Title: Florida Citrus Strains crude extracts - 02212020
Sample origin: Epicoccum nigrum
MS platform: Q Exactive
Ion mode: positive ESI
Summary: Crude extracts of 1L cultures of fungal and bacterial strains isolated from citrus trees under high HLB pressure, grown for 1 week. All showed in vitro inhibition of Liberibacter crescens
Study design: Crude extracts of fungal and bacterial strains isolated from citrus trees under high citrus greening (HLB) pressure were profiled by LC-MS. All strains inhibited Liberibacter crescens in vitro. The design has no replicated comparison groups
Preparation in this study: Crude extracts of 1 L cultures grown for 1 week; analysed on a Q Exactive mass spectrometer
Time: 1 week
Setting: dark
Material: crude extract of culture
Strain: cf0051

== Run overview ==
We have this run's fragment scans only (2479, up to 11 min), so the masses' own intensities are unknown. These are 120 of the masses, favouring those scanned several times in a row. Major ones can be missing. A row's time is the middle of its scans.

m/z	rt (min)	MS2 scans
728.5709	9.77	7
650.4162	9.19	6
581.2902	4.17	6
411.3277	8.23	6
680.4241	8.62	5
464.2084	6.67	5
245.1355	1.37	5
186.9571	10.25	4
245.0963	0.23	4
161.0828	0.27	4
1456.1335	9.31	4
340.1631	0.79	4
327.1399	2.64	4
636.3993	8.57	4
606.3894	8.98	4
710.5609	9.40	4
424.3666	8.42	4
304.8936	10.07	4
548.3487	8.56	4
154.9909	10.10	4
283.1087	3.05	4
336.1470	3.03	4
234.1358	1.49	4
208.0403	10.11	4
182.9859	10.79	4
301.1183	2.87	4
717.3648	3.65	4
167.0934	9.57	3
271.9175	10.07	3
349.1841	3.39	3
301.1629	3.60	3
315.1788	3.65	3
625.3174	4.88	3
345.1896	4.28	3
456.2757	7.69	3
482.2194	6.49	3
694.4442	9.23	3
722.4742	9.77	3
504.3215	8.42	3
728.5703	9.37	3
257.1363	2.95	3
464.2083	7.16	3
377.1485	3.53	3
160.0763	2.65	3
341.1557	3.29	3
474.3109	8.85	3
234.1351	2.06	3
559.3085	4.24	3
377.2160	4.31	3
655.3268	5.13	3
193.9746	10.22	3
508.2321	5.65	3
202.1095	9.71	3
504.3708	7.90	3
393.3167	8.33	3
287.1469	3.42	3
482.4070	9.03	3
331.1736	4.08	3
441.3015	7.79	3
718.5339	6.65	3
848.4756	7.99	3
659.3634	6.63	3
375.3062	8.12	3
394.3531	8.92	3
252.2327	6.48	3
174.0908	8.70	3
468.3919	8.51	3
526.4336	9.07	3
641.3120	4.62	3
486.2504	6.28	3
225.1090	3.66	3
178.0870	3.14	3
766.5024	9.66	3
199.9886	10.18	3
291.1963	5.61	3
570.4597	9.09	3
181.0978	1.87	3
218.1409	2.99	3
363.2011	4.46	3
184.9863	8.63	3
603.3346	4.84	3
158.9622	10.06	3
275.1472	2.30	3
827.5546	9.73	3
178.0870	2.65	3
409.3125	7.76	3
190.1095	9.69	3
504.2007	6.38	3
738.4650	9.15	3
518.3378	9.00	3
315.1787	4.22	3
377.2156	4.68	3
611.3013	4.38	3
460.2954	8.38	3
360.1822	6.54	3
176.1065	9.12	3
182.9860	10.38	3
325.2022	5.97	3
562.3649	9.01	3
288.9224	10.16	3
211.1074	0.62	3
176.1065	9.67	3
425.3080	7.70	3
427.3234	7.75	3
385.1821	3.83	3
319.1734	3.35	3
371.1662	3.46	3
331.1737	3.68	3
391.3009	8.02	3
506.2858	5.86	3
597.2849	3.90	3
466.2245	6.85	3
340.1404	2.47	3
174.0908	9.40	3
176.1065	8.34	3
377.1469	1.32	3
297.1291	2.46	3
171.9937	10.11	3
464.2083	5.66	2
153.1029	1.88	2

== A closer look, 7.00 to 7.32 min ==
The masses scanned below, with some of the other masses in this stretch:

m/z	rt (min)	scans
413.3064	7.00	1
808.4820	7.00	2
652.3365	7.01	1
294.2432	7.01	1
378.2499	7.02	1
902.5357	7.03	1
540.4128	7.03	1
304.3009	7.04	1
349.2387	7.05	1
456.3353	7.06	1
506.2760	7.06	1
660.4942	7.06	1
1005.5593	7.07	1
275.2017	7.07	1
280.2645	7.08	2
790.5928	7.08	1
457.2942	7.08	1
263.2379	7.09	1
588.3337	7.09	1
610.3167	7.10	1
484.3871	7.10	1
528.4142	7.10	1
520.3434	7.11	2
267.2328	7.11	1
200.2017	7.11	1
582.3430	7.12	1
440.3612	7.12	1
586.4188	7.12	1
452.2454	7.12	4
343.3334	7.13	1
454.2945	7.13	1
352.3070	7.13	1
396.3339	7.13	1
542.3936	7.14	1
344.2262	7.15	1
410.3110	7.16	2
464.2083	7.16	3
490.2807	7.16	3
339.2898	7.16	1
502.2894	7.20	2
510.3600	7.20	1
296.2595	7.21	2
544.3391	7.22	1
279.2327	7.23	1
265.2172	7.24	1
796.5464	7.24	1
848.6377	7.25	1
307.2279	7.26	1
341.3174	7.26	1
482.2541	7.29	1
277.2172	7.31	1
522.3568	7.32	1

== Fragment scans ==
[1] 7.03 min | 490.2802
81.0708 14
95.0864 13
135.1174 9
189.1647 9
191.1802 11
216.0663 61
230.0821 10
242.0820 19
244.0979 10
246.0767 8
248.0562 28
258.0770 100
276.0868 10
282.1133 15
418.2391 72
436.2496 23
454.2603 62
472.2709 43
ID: Ion C27H40NO7+, likely [M+H]+ of C27H39NO7; structure open.
Annotated peaks:
- 472.2709 = C27H38NO6+ loss of H2O
- 454.2603 = C27H36NO5+ loss of 2 H2O
- 436.2496 = C27H34NO4+ loss of 3 H2O
- 418.2391 = C27H32NO3+
- 258.0770 = C14H12NO4+
- 248.0562 = C12H10NO5+
- 246.0767 = C13H12NO4+
- 244.0979 = C14H14NO3+
- 242.0820 = C14H12NO3+
- 230.0821 = C13H12NO3+
- 216.0663 = C12H10NO3+
- 191.1802 = C14H23+
- 189.1647 = C14H21+
- 135.1174 = C10H15+
- 95.0864 = C7H11+
- 81.0708 = C6H9+

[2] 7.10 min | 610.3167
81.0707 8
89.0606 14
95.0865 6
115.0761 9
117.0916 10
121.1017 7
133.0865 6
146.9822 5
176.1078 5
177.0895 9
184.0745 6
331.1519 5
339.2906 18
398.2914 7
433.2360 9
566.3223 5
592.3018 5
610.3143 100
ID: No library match. No formula scored well. Small ions: 133.0865 C6H13O3+, 121.1017 C9H13+, 117.0916 C6H13O2+, 115.0761 C6H11O2+, 95.0865 C7H11+, 89.0606 C4H9O2+, 81.0707 C6H9+. Possible markers: 133.0865 (polyethylene glycol unit), 89.0606 (polyethylene glycol unit).

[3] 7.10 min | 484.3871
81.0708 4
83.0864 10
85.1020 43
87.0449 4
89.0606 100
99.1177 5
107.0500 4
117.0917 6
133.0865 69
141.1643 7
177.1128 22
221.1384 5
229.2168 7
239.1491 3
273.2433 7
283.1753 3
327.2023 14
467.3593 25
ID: [M+NH4]+ of C24H50O8; a weak lead is CCCCCCCCCCOCCOCCOCCOCCOCCOCCOCCO or something close to it.
Annotated peaks:
- 467.3593 = C24H51O8+ loss of NH3
- 327.2023 = C14H31O8+ loss of C10H23N
- 229.2168 = C14H29O2+
- 177.1128 = C8H17O4+
- 141.1643 = C10H21+
- 133.0865 = C6H13O3+
- 117.0917 = C6H13O2+
- 107.0500 = C7H7O+
- 99.1177 = C7H15+
- 89.0606 = C4H9O2+
- 85.1020 = C6H13+
- 83.0864 = C6H11+

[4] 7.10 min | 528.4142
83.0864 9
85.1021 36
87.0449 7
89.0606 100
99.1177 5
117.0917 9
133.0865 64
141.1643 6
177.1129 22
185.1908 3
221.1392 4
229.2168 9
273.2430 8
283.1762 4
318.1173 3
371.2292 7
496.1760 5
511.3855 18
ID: Ion C26H58NO9+, likely [M+NH4]+ of C26H54O9; structure open.
Annotated peaks:
- 511.3855 = C26H55O9+ loss of NH3
- 371.2292 = C16H35O9+ loss of C10H23N
- 273.2430 = C16H33O3+
- 229.2168 = C14H29O2+
- 177.1129 = C8H17O4+
- 141.1643 = C10H21+
- 133.0865 = C6H13O3+
- 117.0917 = C6H13O2+
- 99.1177 = C7H15+
- 89.0606 = C4H9O2+
- 87.0449 = C4H7O2+
- 85.1021 = C6H13+
- 83.0864 = C6H11+
Ranked candidates for C26H54O9 [M+NH4]+:
- CCCCCCCCCCOCCOCCOCCOCCOCCOCCOCCOCCO: 0.46
- CC(C)CCCCCCCOCCOCCOCCOCCOCCOCCOCCOCCO: 0.05
- other: 0.49

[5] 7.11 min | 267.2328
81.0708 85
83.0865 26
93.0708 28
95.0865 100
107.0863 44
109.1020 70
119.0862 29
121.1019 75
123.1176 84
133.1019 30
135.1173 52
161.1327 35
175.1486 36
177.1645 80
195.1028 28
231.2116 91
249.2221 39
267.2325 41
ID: Ion C17H31O2+, likely [M+H]+ of C17H30O2; structure open.
Annotated peaks:
- 267.2325 = C17H31O2+ (precursor)
- 249.2221 = C17H29O+ loss of H2O
- 231.2116 = C17H27+ loss of 2 H2O
- 177.1645 = C13H21+ loss of C4H10O2
- 135.1173 = C10H15+ loss of C7H16O2
- 133.1019 = C10H13+
- 123.1176 = C9H15+ loss of C8H16O2
- 121.1019 = C9H13+ loss of C8H18O2
- 119.0862 = C9H11+
- 109.1020 = C8H13+ loss of C9H18O2
- 107.0863 = C8H11+ loss of C9H20O2
- 95.0865 = C7H11+ loss of C10H20O2
- 93.0708 = C7H9+ loss of C10H22O2
- 83.0865 = C6H11+ loss of C11H20O2
- 81.0708 = C6H9+ loss of C11H22O2

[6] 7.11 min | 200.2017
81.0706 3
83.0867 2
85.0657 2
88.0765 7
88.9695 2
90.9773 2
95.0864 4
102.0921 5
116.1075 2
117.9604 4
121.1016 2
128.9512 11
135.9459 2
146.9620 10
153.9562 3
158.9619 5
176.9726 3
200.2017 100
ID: Ion formula C12H26NO+; adduct and structure open.

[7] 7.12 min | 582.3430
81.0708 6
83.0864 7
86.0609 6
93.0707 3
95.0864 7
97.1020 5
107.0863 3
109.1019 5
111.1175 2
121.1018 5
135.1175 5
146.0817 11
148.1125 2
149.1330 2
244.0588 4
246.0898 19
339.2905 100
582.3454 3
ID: Ion C32H49NNaO7+, likely [M+Na]+ of C32H49NO7; structure open. This ion alone may not settle the call.
Annotated peaks:
- 582.3454 = C32H49NNaO7+ (precursor)
- 339.2905 = C21H39O3+
- 246.0898 = C15H13NNaO+
- 244.0588 = C11H11NNaO4+
- 146.0817 = C6H12NO3+
- 135.1175 = C10H15+
- 121.1018 = C9H13+
- 109.1019 = C8H13+
- 97.1020 = C7H13+
- 95.0864 = C7H11+
- 86.0609 = C4H8NO+
- 83.0864 = C6H11+
- 81.0708 = C6H9+

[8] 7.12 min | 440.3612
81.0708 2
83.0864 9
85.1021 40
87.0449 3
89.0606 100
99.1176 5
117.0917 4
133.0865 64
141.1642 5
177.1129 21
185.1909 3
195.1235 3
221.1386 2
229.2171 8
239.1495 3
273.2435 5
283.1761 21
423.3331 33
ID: Ion C22H50NO7+, likely [M+NH4]+ of C22H46O7; structure open.
Annotated peaks:
- 423.3331 = C22H47O7+ loss of NH3
- 283.1761 = C12H27O7+ loss of C10H23N
- 229.2171 = C14H29O2+
- 177.1129 = C8H17O4+
- 141.1642 = C10H21+
- 133.0865 = C6H13O3+
- 99.1176 = C7H15+
- 89.0606 = C4H9O2+
- 85.1021 = C6H13+
- 83.0864 = C6H11+
Ranked candidates for C22H46O7 [M+NH4]+:
- CCCCCCCCCCOCCOCCOCCOCCOCCOCCO: 0.45
- CC(C)CCCCCCCOCCOCCOCCOCCOCCOCCO: 0.06
- other: 0.49

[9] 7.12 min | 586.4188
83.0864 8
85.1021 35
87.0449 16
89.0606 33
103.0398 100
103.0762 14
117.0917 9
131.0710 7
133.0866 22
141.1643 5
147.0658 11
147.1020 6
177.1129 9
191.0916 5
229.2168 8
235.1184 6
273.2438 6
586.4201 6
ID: [M+NH4]+ of C28H56O11; a weak lead is CCCCCCCCCCOCCOCCOCCOCCOCCOCCOCCOCCOCC(=O)O or something close to it.
Annotated peaks:
- 586.4201 = C28H60NO11+ (precursor)
- 273.2438 = C16H33O3+
- 235.1184 = C10H19O6+
- 229.2168 = C14H29O2+
- 191.0916 = C8H15O5+
- 177.1129 = C8H17O4+
- 147.1020 = C7H15O3+
- 147.0658 = C6H11O4+
- 141.1643 = C10H21+
- 133.0866 = C6H13O3+
- 131.0710 = C6H11O3+
- 117.0917 = C6H13O2+
- 103.0762 = C5H11O2+
- 103.0398 = C4H7O3+
- 89.0606 = C4H9O2+
- 87.0449 = C4H7O2+
- 85.1021 = C6H13+
- 83.0864 = C6H11+

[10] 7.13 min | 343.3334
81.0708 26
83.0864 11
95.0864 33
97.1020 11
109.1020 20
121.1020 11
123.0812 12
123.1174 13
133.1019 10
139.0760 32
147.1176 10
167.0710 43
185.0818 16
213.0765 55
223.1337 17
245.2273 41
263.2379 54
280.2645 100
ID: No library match. No formula scored well. Small ions: 133.1019 C10H13+, 123.1174 C9H15+, 123.0812 C8H11O+, 121.1020 C9H13+, 109.1020 C8H13+, 97.1020 C7H13+, 95.0864 C7H11+, 83.0864 C6H11+, 81.0708 C6H9+.

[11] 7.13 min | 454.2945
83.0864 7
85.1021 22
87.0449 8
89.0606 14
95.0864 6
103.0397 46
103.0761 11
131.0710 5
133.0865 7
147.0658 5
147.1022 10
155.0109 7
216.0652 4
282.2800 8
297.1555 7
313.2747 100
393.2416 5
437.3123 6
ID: Level 3: LPE 16:0 | C21H44NO7P | [M+H]+.
Annotated peaks:
- 393.2416 = C19H38O6P+ loss of C2H7NO
- 313.2747 = C19H37O3+ loss of C2H8NO4P
- 282.2800 = C18H36NO+ loss of C3H9O6P
- 216.0652 = C5H15NO6P+
- 155.0109 = C3H8O5P+
- 147.1022 = C7H15O3+
- 147.0658 = C6H11O4+
- 133.0865 = C6H13O3+
- 131.0710 = C6H11O3+
- 103.0761 = C5H11O2+
- 103.0397 = C4H7O3+
- 95.0864 = C7H11+
- 89.0606 = C4H9O2+
- 87.0449 = C4H7O2+
- 85.1021 = C6H13+
- 83.0864 = C6H11+

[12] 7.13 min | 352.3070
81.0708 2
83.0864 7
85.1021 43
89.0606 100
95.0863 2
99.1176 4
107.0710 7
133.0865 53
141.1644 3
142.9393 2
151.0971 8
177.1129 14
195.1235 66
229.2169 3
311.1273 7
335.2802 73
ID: Ion C18H42NO5+, likely [M+NH4]+ of C18H38O5; structure open.
Annotated peaks:
- 335.2802 = C18H39O5+ loss of NH3
- 195.1235 = C8H19O5+ loss of C10H23N
- 151.0971 = C6H15O4+
- 107.0710 = C4H11O3+
- 85.1021 = C6H13+
- 83.0864 = C6H11+
Ranked candidates for C18H38O5 [M+NH4]+:
- 2-[2-[2-(2-decoxyethoxy)ethoxy]ethoxy]ethanol, CCCCCCCCCCOCCOCCOCCOCCO: 0.37
- 2-[2-[2-[2-(8-methylnonoxy)ethoxy]ethoxy]ethoxy]ethanol, CC(C)CCCCCCCOCCOCCOCCOCCO: 0.05
- other: 0.58

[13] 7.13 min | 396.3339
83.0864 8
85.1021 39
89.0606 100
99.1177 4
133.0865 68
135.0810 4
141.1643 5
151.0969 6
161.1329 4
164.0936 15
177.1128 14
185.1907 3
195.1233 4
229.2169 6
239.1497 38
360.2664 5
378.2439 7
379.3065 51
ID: Ion C20H46NO6+, likely [M+NH4]+ of C20H42O6; structure open.
Annotated peaks:
- 379.3065 = C20H43O6+ loss of NH3
- 239.1497 = C10H23O6+ loss of C10H23N
- 177.1128 = C8H17O4+
- 164.0936 = C6H14NO4+
- 151.0969 = C6H15O4+
- 141.1643 = C10H21+
- 133.0865 = C6H13O3+
- 99.1177 = C7H15+
- 89.0606 = C4H9O2+
- 85.1021 = C6H13+
- 83.0864 = C6H11+
Ranked candidates for C20H42O6 [M+NH4]+:
- 2-[2-[2-[2-(2-decoxyethoxy)ethoxy]ethoxy]ethoxy]ethanol, CCCCCCCCCCOCCOCCOCCOCCOCCO: 0.52
- CCCCC(C)CCCCOCCOCCOCCOCCOCCO: 0.06
- CCCCCCC(C)CCOCCOCCOCCOCCOCCO: 0.05
- CC(C)CCCCCCCOCCOCCOCCOCCOCCO: 0.04
- CCCCCC(C)CCCOCCOCCOCCOCCOCCO: 0.04
- other: 0.29

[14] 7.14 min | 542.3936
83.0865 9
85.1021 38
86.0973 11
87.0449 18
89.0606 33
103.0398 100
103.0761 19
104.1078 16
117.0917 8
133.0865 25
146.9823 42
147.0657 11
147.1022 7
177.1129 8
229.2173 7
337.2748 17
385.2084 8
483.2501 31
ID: [M+NH4]+ of C26H52O10; a weak lead is CCCCCCCCCCOCCOCCOCCOCCOCCOCCOCCOCC(=O)O or something close to it.
Annotated peaks:
- 385.2084 = C16H33O10+ loss of C10H23N
- 229.2173 = C14H29O2+
- 177.1129 = C8H17O4+
- 147.1022 = C7H15O3+
- 147.0657 = C6H11O4+
- 133.0865 = C6H13O3+
- 117.0917 = C6H13O2+
- 103.0761 = C5H11O2+
- 103.0398 = C4H7O3+
- 89.0606 = C4H9O2+
- 87.0449 = C4H7O2+
- 85.1021 = C6H13+
- 83.0865 = C6H11+

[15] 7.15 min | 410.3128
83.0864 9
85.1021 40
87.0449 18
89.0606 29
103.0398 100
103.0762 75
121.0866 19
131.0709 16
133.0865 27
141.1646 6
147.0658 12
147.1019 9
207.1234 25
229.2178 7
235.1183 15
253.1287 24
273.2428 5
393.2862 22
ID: [M+NH4]+ of C20H40O7; a weak lead is 2-[2-[2-[2-(2-decoxyethoxy)ethoxy]ethoxy]ethoxy]acetic acid, CCCCCCCCCCOCCOCCOCCOCCOCC(=O)O or something close to it.
Annotated peaks:
- 393.2862 = C20H41O7+ loss of NH3
- 253.1287 = C10H21O7+ loss of C10H23N
- 229.2178 = C14H29O2+ loss of C6H15NO5
- 207.1234 = C9H19O5+
- 147.1019 = C7H15O3+
- 147.0658 = C6H11O4+
- 141.1646 = C10H21+
- 133.0865 = C6H13O3+
- 131.0709 = C6H11O3+
- 121.0866 = C5H13O3+
- 103.0762 = C5H11O2+
- 103.0398 = C4H7O3+
- 89.0606 = C4H9O2+
- 87.0449 = C4H7O2+
- 85.1021 = C6H13+
- 83.0864 = C6H11+

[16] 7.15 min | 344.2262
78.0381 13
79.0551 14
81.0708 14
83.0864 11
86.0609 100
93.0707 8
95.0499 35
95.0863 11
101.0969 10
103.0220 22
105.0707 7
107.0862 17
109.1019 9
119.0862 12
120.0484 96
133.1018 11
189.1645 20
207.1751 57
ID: Ion C18H34NO3S+, likely [M+H]+ of C18H33NO3S; structure open.
Annotated peaks:
- 207.1751 = C14H23O+ loss of C4H11NO2S
- 189.1645 = C14H21+
- 133.1018 = C10H13+
- 120.0484 = C4H10NOS+
- 119.0862 = C9H11+
- 109.1019 = C8H13+
- 107.0862 = C8H11+
- 105.0707 = C8H9+
- 103.0220 = C4H7OS+
- 101.0969 = C6H13O+
- 95.0863 = C7H11+
- 95.0499 = C6H7O+
- 93.0707 = C7H9+
- 86.0609 = C4H8NO+
- 83.0864 = C6H11+
- 81.0708 = C6H9+
- 79.0551 = C6H7+
- 78.0381 = C2H8NS+

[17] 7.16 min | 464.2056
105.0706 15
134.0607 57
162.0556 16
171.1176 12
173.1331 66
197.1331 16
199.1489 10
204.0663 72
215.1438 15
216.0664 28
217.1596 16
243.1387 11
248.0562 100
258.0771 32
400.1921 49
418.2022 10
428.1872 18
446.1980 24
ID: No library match. Ranked ion formulas (unconfirmed): C20H35NO9P+ 0.82; C25H31NNaO6+ 0.16. The first would be C20H34NO9P as [M+H]+. Under C20H35NO9P+: assigned ions: 446.1980 C20H33NO8P+, 428.1872 C20H31NO7P+, 418.2022 C19H33NO7P+, 400.1921 C19H31NO6P+, 248.0562 C12H10NO5+, 243.1387 C16H19O2+, 217.1596 C15H21O+, 216.0664 C12H10NO3+, 215.1438 C15H19O+, 204.0663 C11H10NO3+, 199.1489 C15H19+, 197.1331 C15H17+, 173.1331 C13H17+, 171.1176 C13H15+, 162.0556 C9H8NO2+, 134.0607 C8H8NO+, 105.0706 C8H9+.

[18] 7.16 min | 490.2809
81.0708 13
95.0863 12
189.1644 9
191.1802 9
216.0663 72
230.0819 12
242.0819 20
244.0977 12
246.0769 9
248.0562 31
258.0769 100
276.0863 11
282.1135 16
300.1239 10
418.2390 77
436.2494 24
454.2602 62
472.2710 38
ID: Ion formula C27H40NO7+; adduct and structure open.
Annotated peaks:
- 472.2710 = C27H38NO6+ loss of H2O
- 454.2602 = C27H36NO5+ loss of 2 H2O
- 436.2494 = C27H34NO4+ loss of 3 H2O
- 418.2390 = C27H32NO3+
- 300.1239 = C17H18NO4+ loss of C10H22O3
- 258.0769 = C14H12NO4+
- 248.0562 = C12H10NO5+
- 246.0769 = C13H12NO4+
- 244.0977 = C14H14NO3+
- 242.0819 = C14H12NO3+
- 230.0819 = C13H12NO3+
- 216.0663 = C12H10NO3+
- 191.1802 = C14H23+
- 189.1644 = C14H21+
- 95.0863 = C7H11+
- 81.0708 = C6H9+

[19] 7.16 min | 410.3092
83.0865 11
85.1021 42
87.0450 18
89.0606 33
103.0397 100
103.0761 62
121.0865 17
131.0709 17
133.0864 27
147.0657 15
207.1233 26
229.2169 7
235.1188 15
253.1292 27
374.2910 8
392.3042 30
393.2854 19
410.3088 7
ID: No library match. No formula scored well. Small ions: 133.0864 C6H13O3+, 131.0709 C6H11O3+, 121.0865 C5H13O3+, 103.0761 C5H11O2+, 103.0397 C4H7O3+, 89.0606 C4H9O2+, 87.0450 C4H7O2+, 85.1021 C6H13+, 83.0865 C6H11+. Possible markers: 133.0864 (polyethylene glycol unit), 89.0606 (polyethylene glycol unit).

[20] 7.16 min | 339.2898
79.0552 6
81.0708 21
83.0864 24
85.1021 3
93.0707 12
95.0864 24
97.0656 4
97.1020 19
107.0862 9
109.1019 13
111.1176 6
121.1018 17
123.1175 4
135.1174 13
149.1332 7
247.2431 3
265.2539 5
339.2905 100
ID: Ion formula C21H39O3+; adduct and structure open.
Annotated peaks:
- 339.2905 = C21H39O3+ (precursor)
- 265.2539 = C18H33O+ loss of C3H6O2
- 247.2431 = C18H31+ loss of C3H8O3
- 149.1332 = C11H17+ loss of C10H22O3
- 135.1174 = C10H15+
- 123.1175 = C9H15+
- 121.1018 = C9H13+
- 111.1176 = C8H15+
- 109.1019 = C8H13+
- 107.0862 = C8H11+
- 97.1020 = C7H13+
- 97.0656 = C6H9O+
- 95.0864 = C7H11+
- 93.0707 = C7H9+
- 85.1021 = C6H13+
- 83.0864 = C6H11+
- 81.0708 = C6H9+
- 79.0552 = C6H7+

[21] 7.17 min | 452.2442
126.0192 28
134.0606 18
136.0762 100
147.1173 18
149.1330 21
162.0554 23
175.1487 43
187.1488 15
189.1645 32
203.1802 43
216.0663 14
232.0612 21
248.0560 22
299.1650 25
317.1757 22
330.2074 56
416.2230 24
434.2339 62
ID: Ion formula C27H34NO5+; adduct and structure open.
Annotated peaks:
- 434.2339 = C27H32NO4+ loss of H2O
- 416.2230 = C27H30NO3+ loss of 2 H2O
- 330.2074 = C20H28NO3+ loss of C7H6O2
- 317.1757 = C19H25O4+ loss of C8H9NO
- 299.1650 = C19H23O3+ loss of C8H11NO2
- 248.0560 = C12H10NO5+
- 232.0612 = C12H10NO4+
- 216.0663 = C12H10NO3+
- 203.1802 = C15H23+
- 189.1645 = C14H21+
- 187.1488 = C14H19+
- 175.1487 = C13H19+
- 162.0554 = C9H8NO2+
- 149.1330 = C11H17+
- 147.1173 = C11H15+
- 136.0762 = C8H10NO+
- 134.0606 = C8H8NO+
- 126.0192 = C5H4NO3+

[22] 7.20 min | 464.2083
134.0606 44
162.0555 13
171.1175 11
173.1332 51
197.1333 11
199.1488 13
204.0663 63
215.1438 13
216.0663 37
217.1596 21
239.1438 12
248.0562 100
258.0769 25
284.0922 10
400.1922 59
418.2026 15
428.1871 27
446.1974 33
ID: Ion C27H30NO6+, likely [M+H]+ of C27H29NO6; structure open.
Annotated peaks:
- 446.1974 = C27H28NO5+ loss of H2O
- 428.1871 = C27H26NO4+ loss of 2 H2O
- 418.2026 = C26H28NO4+ loss of CH2O2
- 400.1922 = C26H26NO3+ loss of CH2O2 + H2O
- 284.0922 = C16H14NO4+ loss of C11H16O2
- 258.0769 = C14H12NO4+
- 248.0562 = C12H10NO5+
- 239.1438 = C17H19O+
- 217.1596 = C15H21O+
- 216.0663 = C12H10NO3+
- 215.1438 = C15H19O+
- 204.0663 = C11H10NO3+
- 199.1488 = C15H19+
- 197.1333 = C15H17+
- 173.1332 = C13H17+
- 171.1175 = C13H15+
- 162.0555 = C9H8NO2+
- 134.0606 = C8H8NO+
Ranked candidates for C27H29NO6 [M+H]+:
- CC=CC1C(C(=O)c2c(O)c(-c3ccc(O)cc3)c[nH]c2=O)C=C(C)C2CCC(C(=O)O)CC21: 0.10
- other: 0.90

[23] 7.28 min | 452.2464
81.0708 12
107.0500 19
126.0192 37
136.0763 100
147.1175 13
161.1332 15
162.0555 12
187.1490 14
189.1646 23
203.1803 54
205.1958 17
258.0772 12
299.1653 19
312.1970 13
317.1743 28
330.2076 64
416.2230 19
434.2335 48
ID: Ion formula C27H34NO5+; adduct and structure open.
Annotated peaks:
- 434.2335 = C27H32NO4+ loss of H2O
- 416.2230 = C27H30NO3+ loss of 2 H2O
- 330.2076 = C20H28NO3+ loss of C7H6O2
- 312.1970 = C20H26NO2+ loss of C7H8O3
- 299.1653 = C19H23O3+ loss of C8H11NO2
- 258.0772 = C14H12NO4+ loss of C13H22O
- 205.1958 = C15H25+
- 203.1803 = C15H23+
- 189.1646 = C14H21+
- 187.1490 = C14H19+
- 162.0555 = C9H8NO2+
- 161.1332 = C12H17+
- 147.1175 = C11H15+
- 136.0763 = C8H10NO+
- 126.0192 = C5H4NO3+
- 107.0500 = C7H7O+
- 81.0708 = C6H9+

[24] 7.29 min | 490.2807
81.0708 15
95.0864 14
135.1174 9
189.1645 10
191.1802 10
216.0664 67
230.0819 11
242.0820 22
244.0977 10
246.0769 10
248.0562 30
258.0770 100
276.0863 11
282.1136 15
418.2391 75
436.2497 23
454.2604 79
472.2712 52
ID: Ion C27H40NO7+, likely [M+H]+ of C27H39NO7; structure open.
Annotated peaks:
- 472.2712 = C27H38NO6+ loss of H2O
- 454.2604 = C27H36NO5+ loss of 2 H2O
- 436.2497 = C27H34NO4+ loss of 3 H2O
- 418.2391 = C27H32NO3+
- 258.0770 = C14H12NO4+
- 248.0562 = C12H10NO5+
- 246.0769 = C13H12NO4+
- 244.0977 = C14H14NO3+
- 242.0820 = C14H12NO3+
- 230.0819 = C13H12NO3+
- 216.0664 = C12H10NO3+
- 191.1802 = C14H23+
- 189.1645 = C14H21+
- 135.1174 = C10H15+
- 95.0864 = C7H11+
- 81.0708 = C6H9+

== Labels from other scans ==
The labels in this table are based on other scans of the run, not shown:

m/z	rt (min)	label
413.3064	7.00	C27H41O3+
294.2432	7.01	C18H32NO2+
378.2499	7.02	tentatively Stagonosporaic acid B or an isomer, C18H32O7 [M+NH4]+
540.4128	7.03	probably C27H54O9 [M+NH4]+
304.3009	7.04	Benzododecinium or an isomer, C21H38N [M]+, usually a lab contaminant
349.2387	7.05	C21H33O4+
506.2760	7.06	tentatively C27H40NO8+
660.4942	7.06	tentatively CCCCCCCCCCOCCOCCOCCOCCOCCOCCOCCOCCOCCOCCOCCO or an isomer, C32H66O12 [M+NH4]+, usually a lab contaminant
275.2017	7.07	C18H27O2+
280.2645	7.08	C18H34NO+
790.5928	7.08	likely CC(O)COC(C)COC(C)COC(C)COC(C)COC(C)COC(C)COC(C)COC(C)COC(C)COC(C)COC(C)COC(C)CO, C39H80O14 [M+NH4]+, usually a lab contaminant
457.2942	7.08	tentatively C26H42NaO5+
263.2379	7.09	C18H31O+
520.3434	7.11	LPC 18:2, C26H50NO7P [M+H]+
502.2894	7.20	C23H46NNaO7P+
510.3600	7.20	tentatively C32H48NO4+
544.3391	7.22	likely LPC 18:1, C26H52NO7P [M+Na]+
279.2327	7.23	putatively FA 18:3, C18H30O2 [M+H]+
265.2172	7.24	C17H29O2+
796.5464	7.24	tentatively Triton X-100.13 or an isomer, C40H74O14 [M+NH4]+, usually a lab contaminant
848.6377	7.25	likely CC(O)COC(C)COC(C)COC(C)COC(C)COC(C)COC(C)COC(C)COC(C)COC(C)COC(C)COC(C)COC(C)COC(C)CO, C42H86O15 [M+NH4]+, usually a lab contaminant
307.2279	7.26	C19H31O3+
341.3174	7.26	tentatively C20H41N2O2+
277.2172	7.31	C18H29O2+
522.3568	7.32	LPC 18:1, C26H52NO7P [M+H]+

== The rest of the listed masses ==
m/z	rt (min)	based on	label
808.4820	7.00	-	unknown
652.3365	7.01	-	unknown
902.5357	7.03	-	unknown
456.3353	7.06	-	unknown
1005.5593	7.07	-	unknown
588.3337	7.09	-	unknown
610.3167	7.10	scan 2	unknown
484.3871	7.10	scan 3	tentatively CCCCCCCCCCOCCOCCOCCOCCOCCOCCOCCO or an isomer, C24H50O8 [M+NH4]+, usually a lab contaminant
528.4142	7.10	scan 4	probably C26H54O9 [M+NH4]+, in a PEG-type series, so probably a contaminant
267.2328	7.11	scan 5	probably C17H30O2 [M+H]+
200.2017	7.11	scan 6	probably C12H26NO+
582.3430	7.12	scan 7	probably C32H49NO7 [M+Na]+
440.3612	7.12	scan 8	probably C22H46O7 [M+NH4]+, in a PEG-type series, so probably a contaminant
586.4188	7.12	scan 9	tentatively CCCCCCCCCCOCCOCCOCCOCCOCCOCCOCCOCCOCC(=O)O or an isomer, C28H56O11 [M+NH4]+, usually a lab contaminant
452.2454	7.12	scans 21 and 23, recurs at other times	C27H34NO5+ (perhaps background, or a peak's tail)
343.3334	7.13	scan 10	unknown
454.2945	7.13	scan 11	LPE 16:0, C21H44NO7P [M+H]+
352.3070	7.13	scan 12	probably C18H38O5 [M+NH4]+, in a PEG-type series, so probably a contaminant
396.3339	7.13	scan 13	probably C20H42O6 [M+NH4]+, in a PEG-type series, so probably a contaminant
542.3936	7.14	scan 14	tentatively CCCCCCCCCCOCCOCCOCCOCCOCCOCCOCCOCC(=O)O or an isomer, C26H52O10 [M+NH4]+, usually a lab contaminant
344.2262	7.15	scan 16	probably C18H33NO3S [M+H]+
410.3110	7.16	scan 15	tentatively 2-[2-[2-[2-(2-decoxyethoxy)ethoxy]ethoxy]ethoxy]acetic acid or an isomer, C20H40O7 [M+NH4]+, usually a lab contaminant
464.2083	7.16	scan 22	probably C27H29NO6 [M+H]+
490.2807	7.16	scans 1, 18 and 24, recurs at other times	probably C27H39NO7 [M+H]+ (perhaps background, or a peak's tail)
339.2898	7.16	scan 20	C21H39O3+
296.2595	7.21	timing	probably [M+NH4]+ of the molecule that gives 279.2327 (putatively FA 18:3)
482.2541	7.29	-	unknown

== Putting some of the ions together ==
- At 7.23 min, 2 masses probably come from one molecule, putatively FA 18:3 (C18H30O2): 279.2327 [M+H]+ and 296.2595 [M+NH4]+.